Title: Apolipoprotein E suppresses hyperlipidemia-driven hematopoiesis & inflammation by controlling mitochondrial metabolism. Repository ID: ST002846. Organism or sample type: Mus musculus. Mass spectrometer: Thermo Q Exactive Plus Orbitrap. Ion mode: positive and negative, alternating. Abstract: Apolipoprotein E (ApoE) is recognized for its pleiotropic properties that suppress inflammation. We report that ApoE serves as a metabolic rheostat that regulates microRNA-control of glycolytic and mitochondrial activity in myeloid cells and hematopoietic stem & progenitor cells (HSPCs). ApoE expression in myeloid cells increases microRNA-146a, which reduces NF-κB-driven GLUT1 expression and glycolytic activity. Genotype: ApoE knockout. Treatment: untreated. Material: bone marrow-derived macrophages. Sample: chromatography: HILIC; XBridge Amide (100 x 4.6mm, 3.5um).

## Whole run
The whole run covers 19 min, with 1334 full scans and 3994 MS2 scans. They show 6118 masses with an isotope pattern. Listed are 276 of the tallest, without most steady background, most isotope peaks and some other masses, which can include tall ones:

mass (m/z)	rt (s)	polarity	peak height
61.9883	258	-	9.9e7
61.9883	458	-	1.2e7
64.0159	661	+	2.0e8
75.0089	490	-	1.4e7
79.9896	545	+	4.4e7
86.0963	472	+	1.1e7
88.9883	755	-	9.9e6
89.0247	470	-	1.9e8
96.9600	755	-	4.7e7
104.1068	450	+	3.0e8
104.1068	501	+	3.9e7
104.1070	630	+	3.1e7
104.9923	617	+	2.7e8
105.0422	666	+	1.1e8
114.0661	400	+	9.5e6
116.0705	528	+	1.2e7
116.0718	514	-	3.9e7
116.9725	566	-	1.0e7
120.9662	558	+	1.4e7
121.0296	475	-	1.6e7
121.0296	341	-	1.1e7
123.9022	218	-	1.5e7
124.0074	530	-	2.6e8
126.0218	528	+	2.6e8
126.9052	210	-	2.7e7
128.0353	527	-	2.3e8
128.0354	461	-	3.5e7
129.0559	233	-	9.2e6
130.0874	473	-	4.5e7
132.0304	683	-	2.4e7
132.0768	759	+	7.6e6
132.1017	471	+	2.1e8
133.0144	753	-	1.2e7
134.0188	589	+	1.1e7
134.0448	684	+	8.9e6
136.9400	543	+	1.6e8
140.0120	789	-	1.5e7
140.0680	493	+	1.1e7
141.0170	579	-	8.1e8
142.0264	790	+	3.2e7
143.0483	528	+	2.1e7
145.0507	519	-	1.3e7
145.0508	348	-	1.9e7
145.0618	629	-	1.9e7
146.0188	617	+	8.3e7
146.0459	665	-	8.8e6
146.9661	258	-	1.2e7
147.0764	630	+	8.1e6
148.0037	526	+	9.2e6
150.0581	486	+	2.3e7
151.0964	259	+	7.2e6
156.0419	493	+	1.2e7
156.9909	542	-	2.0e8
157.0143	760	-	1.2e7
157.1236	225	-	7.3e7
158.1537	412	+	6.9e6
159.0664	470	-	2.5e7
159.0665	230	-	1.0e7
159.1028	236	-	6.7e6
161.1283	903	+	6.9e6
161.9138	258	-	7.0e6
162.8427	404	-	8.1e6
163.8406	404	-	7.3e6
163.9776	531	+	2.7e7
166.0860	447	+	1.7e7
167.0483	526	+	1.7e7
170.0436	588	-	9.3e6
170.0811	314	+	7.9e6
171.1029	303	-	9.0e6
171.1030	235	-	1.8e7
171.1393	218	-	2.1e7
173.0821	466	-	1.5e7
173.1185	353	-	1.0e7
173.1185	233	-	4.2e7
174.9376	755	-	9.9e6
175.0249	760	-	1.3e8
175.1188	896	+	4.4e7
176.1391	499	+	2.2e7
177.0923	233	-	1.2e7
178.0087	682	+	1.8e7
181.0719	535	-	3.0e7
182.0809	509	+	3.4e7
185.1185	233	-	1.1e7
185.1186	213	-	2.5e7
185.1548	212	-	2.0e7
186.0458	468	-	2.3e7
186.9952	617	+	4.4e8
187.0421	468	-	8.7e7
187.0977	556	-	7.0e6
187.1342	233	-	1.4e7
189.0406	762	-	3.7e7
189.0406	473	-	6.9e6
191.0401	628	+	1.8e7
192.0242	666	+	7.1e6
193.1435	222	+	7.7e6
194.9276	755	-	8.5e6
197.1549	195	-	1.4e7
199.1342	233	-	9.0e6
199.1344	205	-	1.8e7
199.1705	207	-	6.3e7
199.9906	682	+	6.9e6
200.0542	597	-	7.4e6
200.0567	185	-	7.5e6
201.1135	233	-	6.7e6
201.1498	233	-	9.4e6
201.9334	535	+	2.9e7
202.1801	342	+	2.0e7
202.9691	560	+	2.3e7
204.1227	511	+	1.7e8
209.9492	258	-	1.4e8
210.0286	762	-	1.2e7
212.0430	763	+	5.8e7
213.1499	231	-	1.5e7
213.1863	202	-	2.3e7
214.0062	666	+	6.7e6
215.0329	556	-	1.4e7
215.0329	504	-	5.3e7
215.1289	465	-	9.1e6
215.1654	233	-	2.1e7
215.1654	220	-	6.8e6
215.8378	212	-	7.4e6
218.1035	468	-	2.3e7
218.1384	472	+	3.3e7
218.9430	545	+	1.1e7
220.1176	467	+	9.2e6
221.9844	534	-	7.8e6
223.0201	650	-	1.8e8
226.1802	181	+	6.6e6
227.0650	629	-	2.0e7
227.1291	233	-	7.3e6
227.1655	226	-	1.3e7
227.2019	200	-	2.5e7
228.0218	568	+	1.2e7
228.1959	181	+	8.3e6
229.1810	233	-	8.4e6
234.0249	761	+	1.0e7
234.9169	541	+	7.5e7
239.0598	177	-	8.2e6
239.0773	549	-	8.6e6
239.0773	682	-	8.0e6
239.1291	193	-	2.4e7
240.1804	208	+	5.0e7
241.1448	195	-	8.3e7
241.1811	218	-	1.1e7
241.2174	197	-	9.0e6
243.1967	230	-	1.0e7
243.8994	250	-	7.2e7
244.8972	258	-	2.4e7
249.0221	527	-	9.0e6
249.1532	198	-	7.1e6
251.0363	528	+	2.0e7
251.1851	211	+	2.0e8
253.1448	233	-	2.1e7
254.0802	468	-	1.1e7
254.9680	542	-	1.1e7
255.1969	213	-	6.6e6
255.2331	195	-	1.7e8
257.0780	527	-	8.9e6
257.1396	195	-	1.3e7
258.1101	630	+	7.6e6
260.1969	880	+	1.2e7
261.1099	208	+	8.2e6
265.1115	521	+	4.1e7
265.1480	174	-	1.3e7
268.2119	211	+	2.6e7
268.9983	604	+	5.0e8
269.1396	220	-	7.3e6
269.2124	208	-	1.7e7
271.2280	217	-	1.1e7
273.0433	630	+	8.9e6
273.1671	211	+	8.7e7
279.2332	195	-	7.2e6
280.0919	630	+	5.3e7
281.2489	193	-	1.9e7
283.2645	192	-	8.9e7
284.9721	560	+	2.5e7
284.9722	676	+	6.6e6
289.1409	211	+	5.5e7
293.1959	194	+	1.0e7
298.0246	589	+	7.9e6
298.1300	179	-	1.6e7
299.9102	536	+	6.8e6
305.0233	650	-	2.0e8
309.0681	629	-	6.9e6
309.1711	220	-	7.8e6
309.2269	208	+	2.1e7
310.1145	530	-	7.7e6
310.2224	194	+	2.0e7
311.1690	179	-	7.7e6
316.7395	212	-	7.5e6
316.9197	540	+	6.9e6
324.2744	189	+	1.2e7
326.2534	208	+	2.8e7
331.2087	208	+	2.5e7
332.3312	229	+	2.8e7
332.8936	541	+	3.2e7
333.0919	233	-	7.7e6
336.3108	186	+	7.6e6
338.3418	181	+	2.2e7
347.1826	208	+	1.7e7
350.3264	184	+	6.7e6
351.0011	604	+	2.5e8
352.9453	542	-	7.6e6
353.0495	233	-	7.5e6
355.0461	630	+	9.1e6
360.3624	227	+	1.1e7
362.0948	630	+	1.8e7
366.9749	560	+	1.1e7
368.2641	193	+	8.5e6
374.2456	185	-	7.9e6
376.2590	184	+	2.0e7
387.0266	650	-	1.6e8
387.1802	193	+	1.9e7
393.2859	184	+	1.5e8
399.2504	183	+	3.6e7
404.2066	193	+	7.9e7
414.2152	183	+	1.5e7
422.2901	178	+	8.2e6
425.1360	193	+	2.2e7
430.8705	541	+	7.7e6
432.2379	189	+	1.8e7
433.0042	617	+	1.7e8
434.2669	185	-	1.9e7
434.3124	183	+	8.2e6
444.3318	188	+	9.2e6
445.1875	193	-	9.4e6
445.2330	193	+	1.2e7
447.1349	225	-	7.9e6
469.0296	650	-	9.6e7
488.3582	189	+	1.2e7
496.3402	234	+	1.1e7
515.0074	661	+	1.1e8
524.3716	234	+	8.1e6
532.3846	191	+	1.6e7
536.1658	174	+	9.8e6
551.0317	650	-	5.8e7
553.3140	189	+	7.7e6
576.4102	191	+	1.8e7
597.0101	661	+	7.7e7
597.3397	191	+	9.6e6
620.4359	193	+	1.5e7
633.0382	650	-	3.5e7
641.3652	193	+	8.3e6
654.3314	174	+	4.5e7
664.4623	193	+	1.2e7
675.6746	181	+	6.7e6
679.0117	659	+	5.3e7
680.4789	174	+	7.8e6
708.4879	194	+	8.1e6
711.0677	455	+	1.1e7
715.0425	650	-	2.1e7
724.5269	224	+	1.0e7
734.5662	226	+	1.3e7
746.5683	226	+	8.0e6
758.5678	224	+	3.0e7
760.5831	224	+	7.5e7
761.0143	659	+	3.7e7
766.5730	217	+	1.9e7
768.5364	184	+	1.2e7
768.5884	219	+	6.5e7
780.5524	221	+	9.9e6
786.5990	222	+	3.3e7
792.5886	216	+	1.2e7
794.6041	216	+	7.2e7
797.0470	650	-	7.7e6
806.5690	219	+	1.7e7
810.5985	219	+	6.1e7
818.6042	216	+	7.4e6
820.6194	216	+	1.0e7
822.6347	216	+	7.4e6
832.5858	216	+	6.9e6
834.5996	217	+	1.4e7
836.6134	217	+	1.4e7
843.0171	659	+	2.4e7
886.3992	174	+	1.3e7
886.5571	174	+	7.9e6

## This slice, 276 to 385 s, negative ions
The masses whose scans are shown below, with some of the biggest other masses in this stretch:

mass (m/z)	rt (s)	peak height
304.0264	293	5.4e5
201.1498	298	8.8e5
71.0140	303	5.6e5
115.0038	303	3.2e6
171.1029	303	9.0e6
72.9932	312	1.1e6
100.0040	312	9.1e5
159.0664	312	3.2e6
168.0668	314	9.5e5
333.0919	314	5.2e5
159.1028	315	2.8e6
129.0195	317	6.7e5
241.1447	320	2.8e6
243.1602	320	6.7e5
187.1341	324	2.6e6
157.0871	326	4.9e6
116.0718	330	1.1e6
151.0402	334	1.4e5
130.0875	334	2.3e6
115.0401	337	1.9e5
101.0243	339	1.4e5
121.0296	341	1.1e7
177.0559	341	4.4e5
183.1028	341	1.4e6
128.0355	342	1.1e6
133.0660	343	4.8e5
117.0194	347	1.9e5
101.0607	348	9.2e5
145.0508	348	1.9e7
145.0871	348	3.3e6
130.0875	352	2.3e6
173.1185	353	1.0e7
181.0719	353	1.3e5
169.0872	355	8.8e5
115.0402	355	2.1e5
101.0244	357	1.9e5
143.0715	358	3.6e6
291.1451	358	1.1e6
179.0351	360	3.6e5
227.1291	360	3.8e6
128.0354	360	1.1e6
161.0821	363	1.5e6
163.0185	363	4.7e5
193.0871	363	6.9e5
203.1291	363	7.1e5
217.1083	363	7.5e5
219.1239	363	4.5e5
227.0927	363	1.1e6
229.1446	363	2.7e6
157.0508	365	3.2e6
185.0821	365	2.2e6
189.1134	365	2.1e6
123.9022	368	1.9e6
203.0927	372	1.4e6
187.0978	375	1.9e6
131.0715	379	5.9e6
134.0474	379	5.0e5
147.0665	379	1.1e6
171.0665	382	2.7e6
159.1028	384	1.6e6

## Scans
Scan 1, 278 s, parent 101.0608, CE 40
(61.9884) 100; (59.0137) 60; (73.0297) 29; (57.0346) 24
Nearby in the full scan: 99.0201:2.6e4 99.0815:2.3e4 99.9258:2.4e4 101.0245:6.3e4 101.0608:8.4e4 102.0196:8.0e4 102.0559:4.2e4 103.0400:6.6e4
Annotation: The ion is C5H9O2-.
Annotated peaks:
  57.0346 = C3H5O- (C2H4O lost)
  59.0137 = C2H3O2- (C3H6 lost)
  73.0297 = C3H5O2- (C2H4 lost)

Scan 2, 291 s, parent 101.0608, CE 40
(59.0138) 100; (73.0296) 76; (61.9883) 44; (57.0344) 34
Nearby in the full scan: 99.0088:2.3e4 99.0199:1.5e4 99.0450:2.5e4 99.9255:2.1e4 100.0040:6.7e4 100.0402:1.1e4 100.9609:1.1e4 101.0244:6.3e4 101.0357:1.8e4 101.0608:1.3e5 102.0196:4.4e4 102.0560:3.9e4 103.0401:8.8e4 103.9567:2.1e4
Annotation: The ion is C5H9O2-.
Annotated peaks:
  57.0344 = C3H5O- (C2H4O lost)
  59.0138 = C2H3O2- (C3H6 lost)
  73.0296 = C3H5O2- (C2H4 lost)

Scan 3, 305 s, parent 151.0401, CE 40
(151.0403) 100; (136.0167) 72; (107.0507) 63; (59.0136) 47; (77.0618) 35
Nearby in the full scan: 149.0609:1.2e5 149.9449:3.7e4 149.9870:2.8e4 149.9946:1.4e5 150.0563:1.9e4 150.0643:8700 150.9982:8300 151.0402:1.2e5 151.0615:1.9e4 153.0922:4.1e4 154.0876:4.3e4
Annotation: Ion C8H7O3-, likely [M-H]- of C8H8O3; structure open.
Annotated peaks:
  59.0136 = C2H3O2- (C6H4O lost)
  107.0507 = C7H7O- (CO2 lost)
  136.0167 = C7H4O3-•
  151.0403 = C8H7O3- precursor
Candidates for C8H8O3 [M-H]-, with the chance of each:
  4-hydroxy-3-methylbenzoic acid, Cc1cc(C(=O)O)ccc1O 30%
  2-Hydroxyphenylacetic acid, O=C(O)Cc1ccccc1O 5%
  4-Methylsalicylic acid, Cc1ccc(C(=O)O)c(O)c1 4%
  6-Methylsalicylic acid, Cc1cccc(O)c1C(=O)O 3%
  none of these 58%

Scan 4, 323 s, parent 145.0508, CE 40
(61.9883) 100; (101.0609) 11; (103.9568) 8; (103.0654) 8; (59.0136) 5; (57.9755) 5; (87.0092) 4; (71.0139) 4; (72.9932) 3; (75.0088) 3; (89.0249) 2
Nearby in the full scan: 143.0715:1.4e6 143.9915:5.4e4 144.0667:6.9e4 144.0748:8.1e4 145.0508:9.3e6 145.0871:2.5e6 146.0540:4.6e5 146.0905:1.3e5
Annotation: The ion is C6H9O4-. Much of the strong signal is not assigned to this ion.

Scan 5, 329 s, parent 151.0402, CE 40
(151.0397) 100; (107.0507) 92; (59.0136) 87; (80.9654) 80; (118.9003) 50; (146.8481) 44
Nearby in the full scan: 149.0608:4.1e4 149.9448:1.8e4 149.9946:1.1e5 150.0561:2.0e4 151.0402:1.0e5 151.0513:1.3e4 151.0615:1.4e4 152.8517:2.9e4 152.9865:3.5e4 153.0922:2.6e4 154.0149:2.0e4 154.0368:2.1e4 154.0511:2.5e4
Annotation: Ion C8H7O3-, likely [M-H]- of C8H8O3; structure open.
Annotated peaks:
  59.0136 = C2H3O2- (C6H4O lost)
  107.0507 = C7H7O- (CO2 lost)
  151.0397 = C8H7O3- precursor
Candidates for C8H8O3 [M-H]-, with the chance of each:
  2-Hydroxyphenylacetic acid, O=C(O)Cc1ccccc1O 36%
  3,3a,7,7a-tetrahydro-1-benzofuran-2,4-dione, O=C1CC2C(=O)C=CCC2O1 5%
  4-hydroxyphenylacetic acid, O=C(O)Cc1ccc(O)cc1 3%
  none of these 56%

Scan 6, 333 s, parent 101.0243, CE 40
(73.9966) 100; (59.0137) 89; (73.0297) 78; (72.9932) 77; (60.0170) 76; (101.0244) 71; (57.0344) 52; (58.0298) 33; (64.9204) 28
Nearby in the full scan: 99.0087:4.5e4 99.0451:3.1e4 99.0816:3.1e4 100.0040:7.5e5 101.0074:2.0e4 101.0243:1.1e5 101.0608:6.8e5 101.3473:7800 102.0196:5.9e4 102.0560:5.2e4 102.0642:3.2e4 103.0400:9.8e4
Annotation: The ion is C4H5O3-. The spectrum may be mixed.
Annotated peaks:
  57.0344 = C3H5O- (CO2 lost)
  59.0137 = C2H3O2- (C2H2O lost)
  72.9932 = C2HO3- (C2H4 lost)
  73.0297 = C3H5O2- (CO lost)
  101.0244 = C4H5O3- precursor

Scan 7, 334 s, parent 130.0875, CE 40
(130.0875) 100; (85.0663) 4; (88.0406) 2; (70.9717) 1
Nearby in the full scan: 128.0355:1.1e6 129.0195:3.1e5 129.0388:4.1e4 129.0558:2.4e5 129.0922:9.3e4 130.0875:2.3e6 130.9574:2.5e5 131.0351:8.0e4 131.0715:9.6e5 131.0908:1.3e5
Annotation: The ion is C6H12NO2-.
Annotated peaks:
  85.0663 = C5H9O- (CH3NO lost)
  88.0406 = C3H6NO2- (C3H6 lost)
  130.0875 = C6H12NO2- precursor

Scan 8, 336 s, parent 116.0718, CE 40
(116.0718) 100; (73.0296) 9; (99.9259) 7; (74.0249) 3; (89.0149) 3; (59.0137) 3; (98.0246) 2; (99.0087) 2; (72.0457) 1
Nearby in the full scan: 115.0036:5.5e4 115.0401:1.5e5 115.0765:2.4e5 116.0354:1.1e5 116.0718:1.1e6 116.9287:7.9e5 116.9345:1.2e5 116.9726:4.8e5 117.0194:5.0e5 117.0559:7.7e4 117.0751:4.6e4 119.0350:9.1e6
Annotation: The ion is C5H10NO2-. Likely class: Carboxylic acids and derivatives.
Annotated peaks:
  59.0137 = C2H3O2- (C3H7N lost)
  72.0457 = C3H6NO- (C2H4O lost)
  73.0296 = C3H5O2- (C2H5N lost)
  74.0249 = C2H4NO2- (C3H6 lost)
  116.0718 = C5H10NO2- precursor

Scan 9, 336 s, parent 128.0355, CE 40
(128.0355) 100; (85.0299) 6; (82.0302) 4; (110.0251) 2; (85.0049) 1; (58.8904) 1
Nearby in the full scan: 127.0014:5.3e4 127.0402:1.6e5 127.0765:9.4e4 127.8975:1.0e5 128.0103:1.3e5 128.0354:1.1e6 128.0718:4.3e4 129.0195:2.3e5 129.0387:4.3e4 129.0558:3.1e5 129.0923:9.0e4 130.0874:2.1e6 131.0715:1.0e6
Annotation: The ion is C5H6NO3-.
Annotated peaks:
  82.0302 = C4H4NO- (CH2O2 lost)
  85.0299 = C4H5O2- (HNCO lost)
  110.0251 = C5H4NO2- (H2O lost)
  128.0355 = C5H6NO3- precursor

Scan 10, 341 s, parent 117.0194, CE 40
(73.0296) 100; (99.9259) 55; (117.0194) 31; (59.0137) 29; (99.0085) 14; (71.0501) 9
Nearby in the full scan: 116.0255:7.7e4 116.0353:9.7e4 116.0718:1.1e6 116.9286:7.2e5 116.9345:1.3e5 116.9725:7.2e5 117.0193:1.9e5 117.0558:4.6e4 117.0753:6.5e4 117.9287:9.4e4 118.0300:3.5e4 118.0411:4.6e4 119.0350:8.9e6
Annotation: The ion is C4H5O4-.
Annotated peaks:
  59.0137 = C2H3O2- (C2H2O2 lost)
  73.0296 = C3H5O2- (CO2 lost)
  99.0085 = C4H3O3- (H2O lost)
  117.0194 = C4H5O4- precursor

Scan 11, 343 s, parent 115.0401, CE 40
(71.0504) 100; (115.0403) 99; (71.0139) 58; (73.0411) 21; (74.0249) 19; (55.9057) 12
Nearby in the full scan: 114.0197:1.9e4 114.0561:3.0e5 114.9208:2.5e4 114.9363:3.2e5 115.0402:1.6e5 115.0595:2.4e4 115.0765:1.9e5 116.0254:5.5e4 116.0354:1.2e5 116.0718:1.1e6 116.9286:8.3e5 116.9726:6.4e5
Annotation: Ion C5H7O3-, likely [M-H]- of C5H8O3; structure open.
Annotated peaks:
  71.0139 = C3H3O2- (C2H4O lost)
  71.0504 = C4H7O- (CO2 lost)
  115.0403 = C5H7O3- precursor
Candidates for C5H8O3 [M-H]-, with the chance of each:
  Levulinic acid, CC(=O)CCC(=O)O 36%
  dimethyloxirane-2-carboxylic acid, CC1(C)OC1C(=O)O 4%
  none of these 60%

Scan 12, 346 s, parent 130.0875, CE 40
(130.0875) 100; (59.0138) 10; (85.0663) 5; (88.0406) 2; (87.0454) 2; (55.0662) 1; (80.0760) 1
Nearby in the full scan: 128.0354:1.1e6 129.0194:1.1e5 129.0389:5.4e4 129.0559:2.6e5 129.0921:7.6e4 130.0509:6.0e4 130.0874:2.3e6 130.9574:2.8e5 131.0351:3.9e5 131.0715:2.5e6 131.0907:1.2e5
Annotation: The ion is C6H12NO2-.
Annotated peaks:
  59.0138 = C2H3O2- (C4H9N lost)
  85.0663 = C5H9O- (CH3NO lost)
  87.0454 = C4H7O2- (C2H5N lost)
  88.0406 = C3H6NO2- (C3H6 lost)
  130.0875 = C6H12NO2- precursor

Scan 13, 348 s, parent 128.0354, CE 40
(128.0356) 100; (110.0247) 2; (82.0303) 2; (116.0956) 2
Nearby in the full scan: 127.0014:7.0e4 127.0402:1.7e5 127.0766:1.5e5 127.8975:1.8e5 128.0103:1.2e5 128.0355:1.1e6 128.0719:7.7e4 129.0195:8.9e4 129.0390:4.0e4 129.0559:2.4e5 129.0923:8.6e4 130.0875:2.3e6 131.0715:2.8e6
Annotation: The ion is C5H6NO3-.
Annotated peaks:
  82.0303 = C4H4NO- (CH2O2 lost)
  110.0247 = C5H4NO2- (H2O lost)
  128.0356 = C5H6NO3- precursor

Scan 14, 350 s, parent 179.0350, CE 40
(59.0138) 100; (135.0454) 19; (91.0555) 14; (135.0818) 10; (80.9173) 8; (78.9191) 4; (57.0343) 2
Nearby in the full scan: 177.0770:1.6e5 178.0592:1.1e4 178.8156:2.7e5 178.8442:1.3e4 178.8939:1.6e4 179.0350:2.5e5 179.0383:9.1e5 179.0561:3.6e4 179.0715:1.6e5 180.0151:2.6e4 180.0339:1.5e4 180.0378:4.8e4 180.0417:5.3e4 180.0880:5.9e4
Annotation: Ion C9H7O4-, likely [M-H]- of C9H8O4; structure open.
Annotated peaks:
  59.0138 = C2H3O2-
  91.0555 = C7H7- (C2O4 lost)
  135.0454 = C8H7O2- (CO2 lost)
Candidates for C9H8O4 [M-H]-, with the chance of each:
  Aspirin, CC(=O)Oc1ccccc1C(=O)O 50%
  Phenylmalonic acid, O=C(O)C(C(=O)O)c1ccccc1 22%
  4-acetoxybenzoic acid, CC(=O)Oc1ccc(C(=O)O)cc1 4%
  none of these 24%

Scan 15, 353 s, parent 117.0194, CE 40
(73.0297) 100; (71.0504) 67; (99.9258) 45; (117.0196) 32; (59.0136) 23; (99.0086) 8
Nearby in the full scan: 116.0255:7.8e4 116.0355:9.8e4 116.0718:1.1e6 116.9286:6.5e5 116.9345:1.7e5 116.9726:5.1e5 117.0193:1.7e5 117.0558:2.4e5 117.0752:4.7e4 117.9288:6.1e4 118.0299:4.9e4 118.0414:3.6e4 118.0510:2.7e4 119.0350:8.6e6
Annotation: The ion is C4H5O4-.
Annotated peaks:
  59.0136 = C2H3O2- (C2H2O2 lost)
  73.0297 = C3H5O2- (CO2 lost)
  99.0086 = C4H3O3- (H2O lost)
  117.0196 = C4H5O4- precursor

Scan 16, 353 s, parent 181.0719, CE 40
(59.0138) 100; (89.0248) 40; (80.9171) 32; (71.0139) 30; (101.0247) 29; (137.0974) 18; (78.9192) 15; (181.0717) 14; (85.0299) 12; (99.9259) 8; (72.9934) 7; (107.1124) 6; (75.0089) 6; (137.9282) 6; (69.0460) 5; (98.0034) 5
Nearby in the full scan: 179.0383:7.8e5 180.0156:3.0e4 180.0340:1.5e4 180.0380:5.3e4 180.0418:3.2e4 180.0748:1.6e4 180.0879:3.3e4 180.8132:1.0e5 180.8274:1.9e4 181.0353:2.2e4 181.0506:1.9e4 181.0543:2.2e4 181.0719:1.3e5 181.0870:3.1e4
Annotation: Likely Mannitol, OCC(O)C(O)C(O)C(O)CO or a close isomer (C6H14O6, [M-H]-). The spectrum may be mixed.
Annotated peaks:
  59.0138 = C2H3O2-
  71.0139 = C3H3O2-
  72.9934 = C2HO3-
  75.0089 = C2H3O3-
  85.0299 = C4H5O2-
  89.0248 = C3H5O3- (C3H8O3 lost)
  101.0247 = C4H5O3-
  181.0717 = C6H13O6- precursor

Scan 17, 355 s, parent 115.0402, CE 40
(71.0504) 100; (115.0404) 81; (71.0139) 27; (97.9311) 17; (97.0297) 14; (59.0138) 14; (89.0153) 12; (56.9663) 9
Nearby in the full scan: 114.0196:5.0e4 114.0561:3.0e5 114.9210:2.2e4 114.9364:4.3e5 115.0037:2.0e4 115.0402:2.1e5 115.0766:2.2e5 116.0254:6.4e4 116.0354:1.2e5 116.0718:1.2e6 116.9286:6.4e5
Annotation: Ion C5H7O3-, likely [M-H]- of C5H8O3; structure open.
Annotated peaks:
  59.0138 = C2H3O2- (C3H4O lost)
  71.0139 = C3H3O2- (C2H4O lost)
  71.0504 = C4H7O- (CO2 lost)
  97.0297 = C5H5O2- (H2O lost)
  115.0404 = C5H7O3- precursor
Candidates for C5H8O3 [M-H]-, with the chance of each:
  5-oxopentanoate, O=CCCCC(=O)O 17%
  none of these 83%

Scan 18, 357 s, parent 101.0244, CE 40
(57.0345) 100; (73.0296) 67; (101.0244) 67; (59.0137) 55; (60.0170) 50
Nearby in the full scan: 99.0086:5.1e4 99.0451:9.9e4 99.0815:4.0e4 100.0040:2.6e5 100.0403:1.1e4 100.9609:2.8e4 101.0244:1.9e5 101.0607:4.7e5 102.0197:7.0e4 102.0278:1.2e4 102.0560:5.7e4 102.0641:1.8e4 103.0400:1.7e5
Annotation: The ion is C4H5O3-.
Annotated peaks:
  57.0345 = C3H5O- (CO2 lost)
  59.0137 = C2H3O2- (C2H2O lost)
  73.0296 = C3H5O2- (CO lost)
  101.0244 = C4H5O3- precursor

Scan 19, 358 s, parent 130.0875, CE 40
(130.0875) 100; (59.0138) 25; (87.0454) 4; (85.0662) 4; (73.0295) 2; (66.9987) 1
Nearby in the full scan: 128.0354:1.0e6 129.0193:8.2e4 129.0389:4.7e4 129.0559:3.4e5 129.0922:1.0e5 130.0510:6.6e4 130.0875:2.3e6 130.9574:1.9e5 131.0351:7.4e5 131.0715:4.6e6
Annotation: The ion is C6H12NO2-.
Annotated peaks:
  59.0138 = C2H3O2- (C4H9N lost)
  73.0295 = C3H5O2- (C3H7N lost)
  85.0662 = C5H9O- (CH3NO lost)
  87.0454 = C4H7O2- (C2H5N lost)
  130.0875 = C6H12NO2- precursor

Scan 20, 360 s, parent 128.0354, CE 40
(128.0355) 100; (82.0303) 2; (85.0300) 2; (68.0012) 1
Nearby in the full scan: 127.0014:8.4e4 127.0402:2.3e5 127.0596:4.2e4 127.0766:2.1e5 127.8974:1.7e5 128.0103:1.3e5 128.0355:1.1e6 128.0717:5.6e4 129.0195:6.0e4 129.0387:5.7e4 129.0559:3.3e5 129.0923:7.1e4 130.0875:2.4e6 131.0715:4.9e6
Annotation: The ion is C5H6NO3-.
Annotated peaks:
  82.0303 = C4H4NO- (CH2O2 lost)
  85.0300 = C4H5O2- (HNCO lost)
  128.0355 = C5H6NO3- precursor

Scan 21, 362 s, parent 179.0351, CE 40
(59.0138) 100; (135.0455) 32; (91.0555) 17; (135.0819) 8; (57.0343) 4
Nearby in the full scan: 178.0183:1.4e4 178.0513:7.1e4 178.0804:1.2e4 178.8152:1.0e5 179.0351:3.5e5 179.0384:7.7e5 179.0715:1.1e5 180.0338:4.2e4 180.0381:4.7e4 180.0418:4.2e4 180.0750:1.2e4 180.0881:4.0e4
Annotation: Ion C9H7O4-, likely [M-H]- of C9H8O4; structure open.
Annotated peaks:
  59.0138 = C2H3O2-
  91.0555 = C7H7- (C2O4 lost)
  135.0455 = C8H7O2- (CO2 lost)
Candidates for C9H8O4 [M-H]-, with the chance of each:
  Aspirin, CC(=O)Oc1ccccc1C(=O)O 50%
  Phenylmalonic acid, O=C(O)C(C(=O)O)c1ccccc1 22%
  4-acetoxybenzoic acid, CC(=O)Oc1ccc(C(=O)O)cc1 4%
  none of these 24%

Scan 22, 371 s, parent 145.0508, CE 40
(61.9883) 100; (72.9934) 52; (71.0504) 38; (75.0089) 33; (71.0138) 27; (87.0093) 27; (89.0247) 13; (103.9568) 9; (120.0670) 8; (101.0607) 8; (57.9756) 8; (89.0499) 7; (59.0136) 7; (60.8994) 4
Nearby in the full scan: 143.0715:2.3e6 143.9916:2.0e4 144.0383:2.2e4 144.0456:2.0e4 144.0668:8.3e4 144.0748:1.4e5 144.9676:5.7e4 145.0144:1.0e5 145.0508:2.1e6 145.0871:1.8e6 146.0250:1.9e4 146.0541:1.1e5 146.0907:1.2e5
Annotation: The ion is C6H9O4-.
Annotated peaks:
  59.0136 = C2H3O2- (C4H6O2 lost)
  71.0138 = C3H3O2- (C3H6O2 lost)
  71.0504 = C4H7O- (C2H2O3 lost)
  72.9934 = C2HO3- (C4H8O lost)
  75.0089 = C2H3O3- (C4H6O lost)
  87.0093 = C3H3O3- (C3H6O lost)
  89.0247 = C3H5O3- (C3H4O lost)
  101.0607 = C5H9O2- (CO2 lost)

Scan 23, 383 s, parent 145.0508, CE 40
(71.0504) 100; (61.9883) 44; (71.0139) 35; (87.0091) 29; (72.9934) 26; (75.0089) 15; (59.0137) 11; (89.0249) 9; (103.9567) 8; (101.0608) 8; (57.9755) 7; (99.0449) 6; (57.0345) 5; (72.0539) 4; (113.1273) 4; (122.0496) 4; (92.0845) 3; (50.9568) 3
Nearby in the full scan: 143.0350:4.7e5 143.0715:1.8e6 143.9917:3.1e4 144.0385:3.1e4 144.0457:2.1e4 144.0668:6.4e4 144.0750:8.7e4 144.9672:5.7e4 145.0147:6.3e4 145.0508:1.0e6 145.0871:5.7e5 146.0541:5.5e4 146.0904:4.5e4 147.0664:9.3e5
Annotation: The ion is C6H9O4-.
Annotated peaks:
  57.0345 = C3H5O- (C3H4O3 lost)
  59.0137 = C2H3O2- (C4H6O2 lost)
  71.0139 = C3H3O2- (C3H6O2 lost)
  71.0504 = C4H7O- (C2H2O3 lost)
  72.9934 = C2HO3- (C4H8O lost)
  75.0089 = C2H3O3- (C4H6O lost)
  87.0091 = C3H3O3- (C3H6O lost)
  89.0249 = C3H5O3- (C3H4O lost)
  99.0449 = C5H7O2- (CH2O2 lost)
  101.0608 = C5H9O2- (CO2 lost)

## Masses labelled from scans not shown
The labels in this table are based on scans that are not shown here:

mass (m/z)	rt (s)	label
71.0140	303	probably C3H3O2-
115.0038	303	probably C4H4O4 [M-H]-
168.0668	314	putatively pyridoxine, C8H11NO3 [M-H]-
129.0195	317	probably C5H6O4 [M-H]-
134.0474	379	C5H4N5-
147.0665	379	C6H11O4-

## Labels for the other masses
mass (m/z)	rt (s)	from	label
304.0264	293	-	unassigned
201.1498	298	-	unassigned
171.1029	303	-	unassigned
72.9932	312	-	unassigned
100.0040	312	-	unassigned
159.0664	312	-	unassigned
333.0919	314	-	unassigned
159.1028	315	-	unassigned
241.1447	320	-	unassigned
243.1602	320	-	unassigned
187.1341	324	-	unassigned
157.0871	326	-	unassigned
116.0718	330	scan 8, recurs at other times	C5H10NO2- (perhaps background, or a peak's tail)
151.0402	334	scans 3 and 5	probably C8H8O3 [M-H]-
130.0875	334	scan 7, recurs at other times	C6H12NO2- (perhaps background, or a peak's tail)
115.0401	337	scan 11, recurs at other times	probably C5H8O3 [M-H]- (perhaps background, or a peak's tail)
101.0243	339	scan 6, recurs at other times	C4H5O3- (the spectrum may be mixed) (perhaps background, or a peak's tail)
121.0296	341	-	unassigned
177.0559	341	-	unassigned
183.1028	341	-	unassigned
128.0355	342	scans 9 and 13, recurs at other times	C5H6NO3- (perhaps background, or a peak's tail)
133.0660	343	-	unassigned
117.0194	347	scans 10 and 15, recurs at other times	C4H5O4- (perhaps background, or a peak's tail)
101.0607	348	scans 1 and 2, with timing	C5H9O2-, probably an in-source fragment of the molecule that gives 145.0508 (C6H9O4-)
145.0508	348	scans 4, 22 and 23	probably C6H9O4- (the spectrum may be mixed)
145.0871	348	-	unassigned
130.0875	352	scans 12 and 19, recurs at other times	C6H12NO2- (perhaps background, or a peak's tail)
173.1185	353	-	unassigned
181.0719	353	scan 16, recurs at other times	likely Mannitol or an isomer, C6H14O6 [M-H]- (the spectrum may be mixed) (perhaps background, or a peak's tail)
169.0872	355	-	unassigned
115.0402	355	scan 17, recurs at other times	probably C5H8O3 [M-H]- (perhaps background, or a peak's tail)
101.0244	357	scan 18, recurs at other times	C4H5O3- (perhaps background, or a peak's tail)
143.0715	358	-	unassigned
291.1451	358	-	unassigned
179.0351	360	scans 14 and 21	probably C9H8O4 [M-H]-
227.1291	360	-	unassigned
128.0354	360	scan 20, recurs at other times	C5H6NO3- (perhaps background, or a peak's tail)
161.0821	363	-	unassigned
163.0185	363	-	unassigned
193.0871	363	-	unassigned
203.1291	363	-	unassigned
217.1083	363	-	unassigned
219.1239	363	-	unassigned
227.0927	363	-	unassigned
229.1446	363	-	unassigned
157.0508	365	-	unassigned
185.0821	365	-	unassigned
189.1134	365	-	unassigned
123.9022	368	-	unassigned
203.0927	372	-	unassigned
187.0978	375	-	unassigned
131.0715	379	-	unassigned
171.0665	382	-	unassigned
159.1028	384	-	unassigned